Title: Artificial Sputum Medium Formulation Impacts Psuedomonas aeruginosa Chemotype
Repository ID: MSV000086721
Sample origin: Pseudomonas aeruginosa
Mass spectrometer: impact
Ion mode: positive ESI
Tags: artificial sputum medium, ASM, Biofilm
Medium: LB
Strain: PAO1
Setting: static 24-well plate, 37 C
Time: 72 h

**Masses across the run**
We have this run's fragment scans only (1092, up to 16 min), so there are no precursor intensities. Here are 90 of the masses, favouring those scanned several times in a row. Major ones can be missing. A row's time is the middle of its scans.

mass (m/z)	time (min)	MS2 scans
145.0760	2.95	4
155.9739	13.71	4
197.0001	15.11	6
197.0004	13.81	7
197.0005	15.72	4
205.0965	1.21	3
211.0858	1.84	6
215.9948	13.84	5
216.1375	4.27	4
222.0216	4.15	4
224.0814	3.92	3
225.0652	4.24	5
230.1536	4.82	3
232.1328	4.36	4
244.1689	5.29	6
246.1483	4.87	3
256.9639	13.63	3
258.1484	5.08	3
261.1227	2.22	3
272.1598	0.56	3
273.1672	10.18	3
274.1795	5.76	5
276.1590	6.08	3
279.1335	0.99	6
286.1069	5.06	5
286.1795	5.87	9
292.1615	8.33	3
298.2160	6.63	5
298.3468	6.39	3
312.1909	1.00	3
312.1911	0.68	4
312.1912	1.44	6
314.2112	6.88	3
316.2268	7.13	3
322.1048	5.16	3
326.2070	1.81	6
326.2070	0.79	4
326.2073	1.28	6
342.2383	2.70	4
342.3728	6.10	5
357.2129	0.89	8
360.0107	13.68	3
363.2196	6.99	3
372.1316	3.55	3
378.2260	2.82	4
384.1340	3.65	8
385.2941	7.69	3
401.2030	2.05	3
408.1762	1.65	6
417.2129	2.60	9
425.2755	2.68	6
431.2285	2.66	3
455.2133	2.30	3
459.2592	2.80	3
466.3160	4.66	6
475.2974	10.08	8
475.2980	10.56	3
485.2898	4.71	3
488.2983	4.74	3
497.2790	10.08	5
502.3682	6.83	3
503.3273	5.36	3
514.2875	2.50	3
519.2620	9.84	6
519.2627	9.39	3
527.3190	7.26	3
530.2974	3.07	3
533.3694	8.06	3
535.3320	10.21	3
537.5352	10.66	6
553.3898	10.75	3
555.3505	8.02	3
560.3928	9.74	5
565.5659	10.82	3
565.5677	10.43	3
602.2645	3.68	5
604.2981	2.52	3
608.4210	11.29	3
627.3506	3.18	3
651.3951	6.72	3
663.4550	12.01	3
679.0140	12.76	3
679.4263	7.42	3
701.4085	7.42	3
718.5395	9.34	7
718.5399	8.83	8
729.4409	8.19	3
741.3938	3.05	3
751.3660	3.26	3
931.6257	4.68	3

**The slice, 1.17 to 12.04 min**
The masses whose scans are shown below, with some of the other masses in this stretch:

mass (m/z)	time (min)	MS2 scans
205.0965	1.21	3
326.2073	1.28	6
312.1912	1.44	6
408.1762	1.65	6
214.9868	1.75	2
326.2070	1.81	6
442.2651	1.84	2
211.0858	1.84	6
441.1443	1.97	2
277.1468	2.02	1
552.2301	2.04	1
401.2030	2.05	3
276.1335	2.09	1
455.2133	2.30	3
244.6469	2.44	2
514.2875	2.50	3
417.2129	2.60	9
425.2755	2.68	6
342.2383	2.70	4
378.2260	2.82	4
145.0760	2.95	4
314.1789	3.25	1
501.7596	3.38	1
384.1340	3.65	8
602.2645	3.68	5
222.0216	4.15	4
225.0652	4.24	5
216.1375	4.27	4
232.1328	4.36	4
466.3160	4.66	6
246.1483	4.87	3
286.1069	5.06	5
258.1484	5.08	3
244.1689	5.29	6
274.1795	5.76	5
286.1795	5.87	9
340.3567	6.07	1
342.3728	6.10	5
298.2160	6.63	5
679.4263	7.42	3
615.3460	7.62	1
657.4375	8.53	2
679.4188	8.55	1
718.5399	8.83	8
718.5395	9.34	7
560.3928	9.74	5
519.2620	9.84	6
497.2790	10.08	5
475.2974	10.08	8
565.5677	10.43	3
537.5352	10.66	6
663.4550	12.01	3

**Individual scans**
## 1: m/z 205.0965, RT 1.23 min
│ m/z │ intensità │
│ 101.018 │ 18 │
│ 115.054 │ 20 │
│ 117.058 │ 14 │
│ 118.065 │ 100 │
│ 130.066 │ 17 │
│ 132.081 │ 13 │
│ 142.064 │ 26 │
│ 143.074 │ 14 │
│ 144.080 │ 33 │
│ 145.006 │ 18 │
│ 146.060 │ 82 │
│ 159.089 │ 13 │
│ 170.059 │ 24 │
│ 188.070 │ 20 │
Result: [M+H]+ of C11H12N2O2, probably Tryptophan, NC(Cc1c[nH]c2ccccc12)C(=O)O. A better scan would help confirm this.
Candidates for C11H12N2O2 [M+H]+, with the chance of each:
- 0.76 Tryptophan, NC(Cc1c[nH]c2ccccc12)C(=O)O
- 0.24 other
Peak assignments:
- 188.070: C11H10NO2+
- 146.060: C9H8NO+
- 144.080: C10H10N+
- 142.064: C10H8N+
- 132.081: C9H10N+ from *Cc1c[nH]c2ccccc12
- 118.065: C8H8N+ from *c1c[nH]c2ccccc12
- 115.054: C9H7+

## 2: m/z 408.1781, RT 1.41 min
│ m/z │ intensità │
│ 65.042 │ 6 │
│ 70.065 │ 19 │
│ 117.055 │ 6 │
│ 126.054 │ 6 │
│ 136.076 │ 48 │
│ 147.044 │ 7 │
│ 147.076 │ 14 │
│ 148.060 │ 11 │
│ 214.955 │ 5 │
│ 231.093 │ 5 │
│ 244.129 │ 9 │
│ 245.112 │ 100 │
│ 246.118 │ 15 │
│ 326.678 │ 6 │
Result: Formula candidates: C16H30N3O7S+ 0.61. If C16H30N3O7S+: fragments: 245.112 C10H17N2O5+, 244.129 C10H18N3O4+, 148.060 C5H10NO4+, 147.076 C5H11N2O3+, 147.044 C9H7O2+, 136.076 C8H10NO+, 126.054 C6H8NO2+, 117.055 C5H9O3+, 70.065 C4H8N+.

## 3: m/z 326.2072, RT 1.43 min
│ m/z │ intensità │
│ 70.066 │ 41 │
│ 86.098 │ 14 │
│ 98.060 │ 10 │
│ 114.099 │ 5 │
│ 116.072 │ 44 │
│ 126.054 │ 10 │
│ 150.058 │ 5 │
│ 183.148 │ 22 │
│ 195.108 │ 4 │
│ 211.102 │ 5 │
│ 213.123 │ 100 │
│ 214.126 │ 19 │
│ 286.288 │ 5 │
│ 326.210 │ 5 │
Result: Tentatively Ile-Pro-Pro, CCC(C)C(N)C(=O)N1CCCC1C(=O)N1CCCC1C(=O)O or a related isomer (C16H27N3O4, [M+H]+). A better scan would help confirm this.
Candidates for C16H27N3O4 [M+H]+, with the chance of each:
- 0.32 Ile-Pro-Pro, CCC(C)C(N)C(=O)N1CCCC1C(=O)N1CCCC1C(=O)O
- 0.25 Leu-Pro-Pro, CC(C)CC(N)C(=O)N1CCCC1C(=O)N1CCCC1C(=O)O
- 0.43 other
Peak assignments:
- 326.210: C16H28N3O4+ (precursor)
- 213.123: C10H17N2O3+
- 183.148: C10H19N2O+
- 126.054: C6H8NO2+
- 98.060: C5H8NO+
- 70.066: C4H8N+

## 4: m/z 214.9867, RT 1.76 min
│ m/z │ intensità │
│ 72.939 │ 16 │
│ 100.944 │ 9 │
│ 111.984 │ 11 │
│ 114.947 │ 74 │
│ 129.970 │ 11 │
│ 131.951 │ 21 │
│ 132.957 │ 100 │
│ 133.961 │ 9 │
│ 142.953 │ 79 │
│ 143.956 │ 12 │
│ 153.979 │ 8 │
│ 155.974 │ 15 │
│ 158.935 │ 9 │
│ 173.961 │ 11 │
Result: Likely inorganic or metal-containing ion.

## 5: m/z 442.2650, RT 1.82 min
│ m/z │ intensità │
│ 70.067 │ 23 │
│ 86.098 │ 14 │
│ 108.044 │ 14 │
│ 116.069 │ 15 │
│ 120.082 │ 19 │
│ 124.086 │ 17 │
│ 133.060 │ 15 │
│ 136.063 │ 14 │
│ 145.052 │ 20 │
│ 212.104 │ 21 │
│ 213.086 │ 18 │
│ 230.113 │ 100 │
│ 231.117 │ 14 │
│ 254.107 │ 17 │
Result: Best ion formula, uncertain: C20H36N5O6+.
Peak assignments:
- 230.113: C9H16N3O4+
- 213.086: C9H13N2O4+
- 145.052: C9H7NO+•
- 136.063: C7H8N2O+•
- 133.060: C4H9N2O3+
- 124.086: C6H10N3+
- 108.044: C6H6NO+

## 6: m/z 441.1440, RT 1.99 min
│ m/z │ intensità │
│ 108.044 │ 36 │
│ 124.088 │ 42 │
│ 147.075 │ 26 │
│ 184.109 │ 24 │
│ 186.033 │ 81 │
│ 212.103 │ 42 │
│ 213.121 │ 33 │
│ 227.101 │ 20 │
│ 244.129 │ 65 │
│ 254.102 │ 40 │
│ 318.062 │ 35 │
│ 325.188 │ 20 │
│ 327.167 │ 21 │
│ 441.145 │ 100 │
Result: Likely formula C18H24N4O7S ([M+H]+, ion C18H25N4O7S+).
Candidates for C18H24N4O7S [M+H]+, with the chance of each:
- 0.58 Cc1cc(C)nc(NS(=O)(=O)c2ccc(NC3OC(CO)C(O)C(O)C3O)cc2)n1
- 0.42 other
Peak assignments:
- 441.145: C18H25N4O7S+ (precursor)
- 325.188: C15H25N4O4+
- 254.102: C12H16NO5+
- 244.129: C10H18N3O4+
- 212.103: C9H14N3O3+
- 108.044: C6H6NO+

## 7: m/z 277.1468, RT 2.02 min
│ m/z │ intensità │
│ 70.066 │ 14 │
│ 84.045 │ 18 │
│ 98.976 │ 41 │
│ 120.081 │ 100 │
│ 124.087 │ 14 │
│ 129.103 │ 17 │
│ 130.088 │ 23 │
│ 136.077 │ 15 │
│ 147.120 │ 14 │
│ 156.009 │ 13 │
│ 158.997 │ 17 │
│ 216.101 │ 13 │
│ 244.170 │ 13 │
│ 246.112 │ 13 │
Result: Small ions: 124.087 C6H10N3+, 120.081 C8H10N+, 70.066 C4H8N+. Possible markers: 120.081 (phenylalanine immonium).

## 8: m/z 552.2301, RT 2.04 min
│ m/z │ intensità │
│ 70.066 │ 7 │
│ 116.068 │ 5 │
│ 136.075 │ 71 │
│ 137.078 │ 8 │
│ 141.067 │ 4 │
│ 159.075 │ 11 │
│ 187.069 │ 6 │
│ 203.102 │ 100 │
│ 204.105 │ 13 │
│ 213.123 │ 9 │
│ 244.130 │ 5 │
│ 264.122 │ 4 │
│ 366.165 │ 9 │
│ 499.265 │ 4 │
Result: Tentatively CC(NC(=O)C(N)CC(=O)O)C(=O)NC(Cc1ccc(O)cc1)C(=O)N1CCCC1C(=O)NC(CO)C(=O)O or a related isomer (C24H33N5O10, [M+H]+). Class: Polypeptides.
Peak assignments:
- 366.165: C17H24N3O6+
- 213.123: C10H17N2O3+
- 203.102: C8H15N2O4+
- 136.075: C8H10NO+
- 70.066: C4H8N+

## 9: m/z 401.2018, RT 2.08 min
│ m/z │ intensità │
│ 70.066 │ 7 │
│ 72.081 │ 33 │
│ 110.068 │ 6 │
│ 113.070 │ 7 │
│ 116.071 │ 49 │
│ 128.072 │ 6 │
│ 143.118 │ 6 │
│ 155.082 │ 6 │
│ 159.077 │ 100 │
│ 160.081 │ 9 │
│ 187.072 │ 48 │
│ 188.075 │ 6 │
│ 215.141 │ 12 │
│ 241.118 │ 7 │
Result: Likely formula C17H28N4O7 ([M+H]+, ion C17H29N4O7+).
Peak assignments:
- 241.118: C11H17N2O4+
- 215.141: C13H17N3+•
- 187.072: C7H11N2O4+
- 159.077: C6H11N2O3+
- 155.082: C7H11N2O2+
- 143.118: C7H15N2O+
- 116.071: C5H10NO2+
- 113.070: C5H9N2O+
- 72.081: C4H10N+
- 70.066: C4H8N+

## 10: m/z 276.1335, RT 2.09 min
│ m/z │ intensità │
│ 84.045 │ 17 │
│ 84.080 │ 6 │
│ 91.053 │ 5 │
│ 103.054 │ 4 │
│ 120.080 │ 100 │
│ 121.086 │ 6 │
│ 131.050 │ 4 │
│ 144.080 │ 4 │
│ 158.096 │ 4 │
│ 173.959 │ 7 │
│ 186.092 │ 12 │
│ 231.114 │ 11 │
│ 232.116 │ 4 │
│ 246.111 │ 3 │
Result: Tentatively Cyclo(S-Phe-S-Gln), NC(=O)CCC1NC(=O)C(Cc2ccccc2)NC1=O or a related isomer (C14H17N3O3, [M+H]+). Class: Carboxylic acids and derivatives.
Peak assignments:
- 186.092: C12H12NO+
- 144.080: C10H10N+
- 131.050: C9H7O+
- 120.080: C8H10N+
- 103.054: C8H7+
- 84.080: C5H10N+
- 84.045: C4H6NO+

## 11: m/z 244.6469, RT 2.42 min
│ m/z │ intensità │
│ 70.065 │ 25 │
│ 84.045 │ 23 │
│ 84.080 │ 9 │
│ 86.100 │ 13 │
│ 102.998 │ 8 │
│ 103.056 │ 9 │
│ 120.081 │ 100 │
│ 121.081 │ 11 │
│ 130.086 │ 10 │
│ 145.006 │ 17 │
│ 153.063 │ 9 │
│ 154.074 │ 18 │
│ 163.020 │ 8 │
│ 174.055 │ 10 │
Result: Not annotated.

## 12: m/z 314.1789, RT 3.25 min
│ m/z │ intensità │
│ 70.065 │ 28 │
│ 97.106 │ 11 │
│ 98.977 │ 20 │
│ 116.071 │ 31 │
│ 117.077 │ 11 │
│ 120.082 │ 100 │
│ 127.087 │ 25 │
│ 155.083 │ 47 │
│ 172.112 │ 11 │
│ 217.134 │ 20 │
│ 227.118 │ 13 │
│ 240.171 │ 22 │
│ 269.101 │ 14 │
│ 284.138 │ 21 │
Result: Small ions: 127.087 C6H11N2O+, 116.071 C5H10NO2+, 70.065 C4H8N+. Possible markers: 70.065 (proline immonium).

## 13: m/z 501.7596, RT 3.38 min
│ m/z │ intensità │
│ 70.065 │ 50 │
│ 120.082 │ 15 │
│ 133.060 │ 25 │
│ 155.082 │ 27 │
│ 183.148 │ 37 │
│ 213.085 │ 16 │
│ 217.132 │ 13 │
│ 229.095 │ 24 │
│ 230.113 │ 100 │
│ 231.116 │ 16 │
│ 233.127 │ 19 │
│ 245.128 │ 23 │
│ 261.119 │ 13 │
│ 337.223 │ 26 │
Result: Small ions: 155.082 C7H11N2O2+, 70.065 C4H8N+. Possible markers: 70.065 (proline immonium).

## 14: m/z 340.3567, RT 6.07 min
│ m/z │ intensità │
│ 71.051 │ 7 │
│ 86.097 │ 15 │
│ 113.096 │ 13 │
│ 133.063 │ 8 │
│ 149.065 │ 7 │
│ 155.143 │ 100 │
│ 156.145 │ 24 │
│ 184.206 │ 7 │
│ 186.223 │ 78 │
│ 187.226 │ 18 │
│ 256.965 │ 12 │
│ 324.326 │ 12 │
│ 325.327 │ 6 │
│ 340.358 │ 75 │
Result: Best ion formula, uncertain: C22H46NO+.
Peak assignments:
- 340.358: C22H46NO+ (precursor)
- 324.326: C21H42NO+
- 184.206: C12H26N+
- 155.143: C10H19O+
- 113.096: C7H13O+
- 86.097: C5H12N+

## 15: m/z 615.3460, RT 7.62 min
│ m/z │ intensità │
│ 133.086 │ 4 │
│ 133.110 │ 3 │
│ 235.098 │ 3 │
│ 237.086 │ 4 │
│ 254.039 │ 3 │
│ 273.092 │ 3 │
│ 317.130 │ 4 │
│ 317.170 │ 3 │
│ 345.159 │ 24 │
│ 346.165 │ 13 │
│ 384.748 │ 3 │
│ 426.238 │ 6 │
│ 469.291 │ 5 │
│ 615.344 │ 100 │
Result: Losses from the precursor: C6H10O4 to 469.291. Small ions: 133.086 C6H13O3+. Possible markers: 133.086 (polyethylene glycol unit).

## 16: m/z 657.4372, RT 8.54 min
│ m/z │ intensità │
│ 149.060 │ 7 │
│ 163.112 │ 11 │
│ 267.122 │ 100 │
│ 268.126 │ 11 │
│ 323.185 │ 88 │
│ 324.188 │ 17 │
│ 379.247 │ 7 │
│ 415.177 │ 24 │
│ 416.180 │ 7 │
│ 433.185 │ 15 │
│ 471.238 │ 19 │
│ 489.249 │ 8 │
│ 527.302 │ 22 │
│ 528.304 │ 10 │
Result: [M+H]+ of C39H60O8; best candidate, uncertain: CC(C)(C)c1cc(CCC(=O)OCC(CO)(CO)COC(=O)CCc2cc(C(C)(C)C)c(O)c(C(C)(C)C)c2)cc(C(C)(C)C)c1O. Class: Benzene and substituted derivatives.
Candidates for C39H60O8 [M+H]+, with the chance of each:
- 0.65 CC(C)(C)c1cc(CCC(=O)OCC(CO)(CO)COC(=O)CCc2cc(C(C)(C)C)c(O)c(C(C)(C)C)c2)cc(C(C)(C)C)c1O
- 0.07 CC(C)(C)c1cc(CCC(=O)OCC(C)(COC(=O)CCc2cc(C(C)(C)C)c(O)c(C(C)(C)C)c2)C(O)O)cc(C(C)(C)C)c1O
- 0.28 other
Peak assignments:
- 527.302: C31H43O7+
- 489.249: C27H37O8+
- 471.238: C27H35O7+
- 433.185: C23H29O8+
- 379.247: C22H35O5+
- 323.185: C18H27O5+
- 267.122: C14H19O5+
- 163.112: C11H15O+
- 149.060: C9H9O2+

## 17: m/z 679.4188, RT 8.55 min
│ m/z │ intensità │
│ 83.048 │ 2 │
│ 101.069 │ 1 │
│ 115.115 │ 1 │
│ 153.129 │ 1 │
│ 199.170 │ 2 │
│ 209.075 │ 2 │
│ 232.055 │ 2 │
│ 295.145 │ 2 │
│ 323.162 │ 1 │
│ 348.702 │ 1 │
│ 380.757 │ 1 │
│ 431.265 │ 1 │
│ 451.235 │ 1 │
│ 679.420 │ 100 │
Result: Elutes with scan 16, and together they fit one molecule, C39H60O8, as [M+H]+ there and [M+Na]+ here. That would make the ion C39H60NaO8+.

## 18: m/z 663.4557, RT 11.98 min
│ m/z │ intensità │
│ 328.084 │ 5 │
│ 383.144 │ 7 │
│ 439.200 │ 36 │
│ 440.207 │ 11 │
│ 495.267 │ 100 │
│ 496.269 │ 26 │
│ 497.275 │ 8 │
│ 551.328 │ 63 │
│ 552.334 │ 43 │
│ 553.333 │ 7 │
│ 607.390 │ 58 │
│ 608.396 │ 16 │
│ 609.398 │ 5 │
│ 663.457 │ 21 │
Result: [M+H]+ of C42H63O4P, probably Tris(2,4-di-tert-butylphenyl)phosphate, CC(C)(C)c1ccc(OP(=O)(Oc2ccc(C(C)(C)C)cc2C(C)(C)C)Oc2ccc(C(C)(C)C)cc2C(C)(C)C)c(C(C)(C)C)c1.
Candidates for C42H63O4P [M+H]+, with the chance of each:
- 0.84 Tris(2,4-di-tert-butylphenyl)phosphate, CC(C)(C)c1ccc(OP(=O)(Oc2ccc(C(C)(C)C)cc2C(C)(C)C)Oc2ccc(C(C)(C)C)cc2C(C)(C)C)c(C(C)(C)C)c1
- 0.16 other
Peak assignments:
- 663.457: C42H64O4P+ (precursor)
- 607.390: C38H56O4P+
- 552.334: C34H49O4P+•
- 551.328: C34H48O4P+
- 495.267: C30H40O4P+

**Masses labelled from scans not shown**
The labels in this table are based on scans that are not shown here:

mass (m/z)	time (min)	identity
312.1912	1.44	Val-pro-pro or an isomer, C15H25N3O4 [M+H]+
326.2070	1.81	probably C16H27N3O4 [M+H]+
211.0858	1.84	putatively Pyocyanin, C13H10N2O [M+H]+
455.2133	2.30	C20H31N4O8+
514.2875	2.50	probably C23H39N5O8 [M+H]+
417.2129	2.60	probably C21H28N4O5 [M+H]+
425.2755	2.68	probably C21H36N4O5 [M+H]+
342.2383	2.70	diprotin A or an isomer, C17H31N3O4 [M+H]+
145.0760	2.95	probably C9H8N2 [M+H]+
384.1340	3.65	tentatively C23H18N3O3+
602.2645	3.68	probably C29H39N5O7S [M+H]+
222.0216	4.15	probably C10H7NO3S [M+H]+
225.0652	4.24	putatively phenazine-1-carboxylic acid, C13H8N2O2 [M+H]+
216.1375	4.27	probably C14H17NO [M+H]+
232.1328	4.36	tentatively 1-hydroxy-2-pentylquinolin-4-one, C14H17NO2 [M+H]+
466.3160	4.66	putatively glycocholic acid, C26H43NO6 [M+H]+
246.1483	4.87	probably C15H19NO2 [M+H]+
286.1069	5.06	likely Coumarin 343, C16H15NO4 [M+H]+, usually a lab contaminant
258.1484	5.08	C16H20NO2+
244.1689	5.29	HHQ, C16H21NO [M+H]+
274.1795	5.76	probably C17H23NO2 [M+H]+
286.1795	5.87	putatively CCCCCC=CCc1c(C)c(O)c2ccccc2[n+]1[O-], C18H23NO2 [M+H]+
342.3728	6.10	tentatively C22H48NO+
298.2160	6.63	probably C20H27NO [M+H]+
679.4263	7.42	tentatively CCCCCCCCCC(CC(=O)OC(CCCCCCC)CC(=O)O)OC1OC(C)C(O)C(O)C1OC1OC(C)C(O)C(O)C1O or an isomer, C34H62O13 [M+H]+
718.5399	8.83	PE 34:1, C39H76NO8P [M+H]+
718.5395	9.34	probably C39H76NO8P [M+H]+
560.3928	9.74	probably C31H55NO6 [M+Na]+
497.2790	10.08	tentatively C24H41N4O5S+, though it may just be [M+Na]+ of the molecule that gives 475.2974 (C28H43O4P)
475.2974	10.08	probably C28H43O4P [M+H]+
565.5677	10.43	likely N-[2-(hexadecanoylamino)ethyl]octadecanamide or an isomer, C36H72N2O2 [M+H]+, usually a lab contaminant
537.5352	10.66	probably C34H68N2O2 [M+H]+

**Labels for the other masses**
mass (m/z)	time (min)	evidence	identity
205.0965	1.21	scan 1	likely Tryptophan, C11H12N2O2 [M+H]+
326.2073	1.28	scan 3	tentatively Ile-Pro-Pro or an isomer, C16H27N3O4 [M+H]+
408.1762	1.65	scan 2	unassigned
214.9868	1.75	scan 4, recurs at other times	probably an inorganic or metal-containing ion (perhaps background, or a peak's tail)
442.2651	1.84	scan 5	tentatively C20H36N5O6+
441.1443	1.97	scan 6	probably C18H24N4O7S [M+H]+
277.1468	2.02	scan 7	unassigned
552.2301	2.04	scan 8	tentatively CC(NC(=O)C(N)CC(=O)O)C(=O)NC(Cc1ccc(O)cc1)C(=O)N1CCCC1C(=O)NC(CO)C(=O)O or an isomer, C24H33N5O10 [M+H]+
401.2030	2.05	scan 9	probably C17H28N4O7 [M+H]+
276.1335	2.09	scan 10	tentatively Cyclo(S-Phe-S-Gln) or an isomer, C14H17N3O3 [M+H]+
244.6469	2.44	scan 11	unassigned
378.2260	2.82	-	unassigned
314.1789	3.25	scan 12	unassigned
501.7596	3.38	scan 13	unassigned
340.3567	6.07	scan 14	tentatively C22H46NO+
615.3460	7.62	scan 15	unassigned
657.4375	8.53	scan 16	tentatively CC(C)(C)c1cc(CCC(=O)OCC(CO)(CO)COC(=O)CCc2cc(C(C)(C)C)c(O)c(C(C)(C)C)c2)cc(C(C)(C)C)c1O, C39H60O8 [M+H]+, usually a lab contaminant
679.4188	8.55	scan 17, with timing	probably [M+Na]+ of the molecule that gives 657.4375 (C39H60O8), usually a lab contaminant
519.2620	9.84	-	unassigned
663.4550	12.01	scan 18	likely Tris(2,4-di-tert-butylphenyl)phosphate, C42H63O4P [M+H]+, usually a lab contaminant

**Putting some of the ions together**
- At 8.53 min, 2 masses probably come from one molecule, tentatively CC(C)(C)c1cc(CCC(=O)OCC(CO)(CO)COC(=O)CCc2cc(C(C)(C)C)c(O)c(C(C)(C)C)c2)cc(C(C)(C)C)c1O (C39H60O8), usually a lab contaminant: 657.4375 [M+H]+ and 679.4188 [M+Na]+.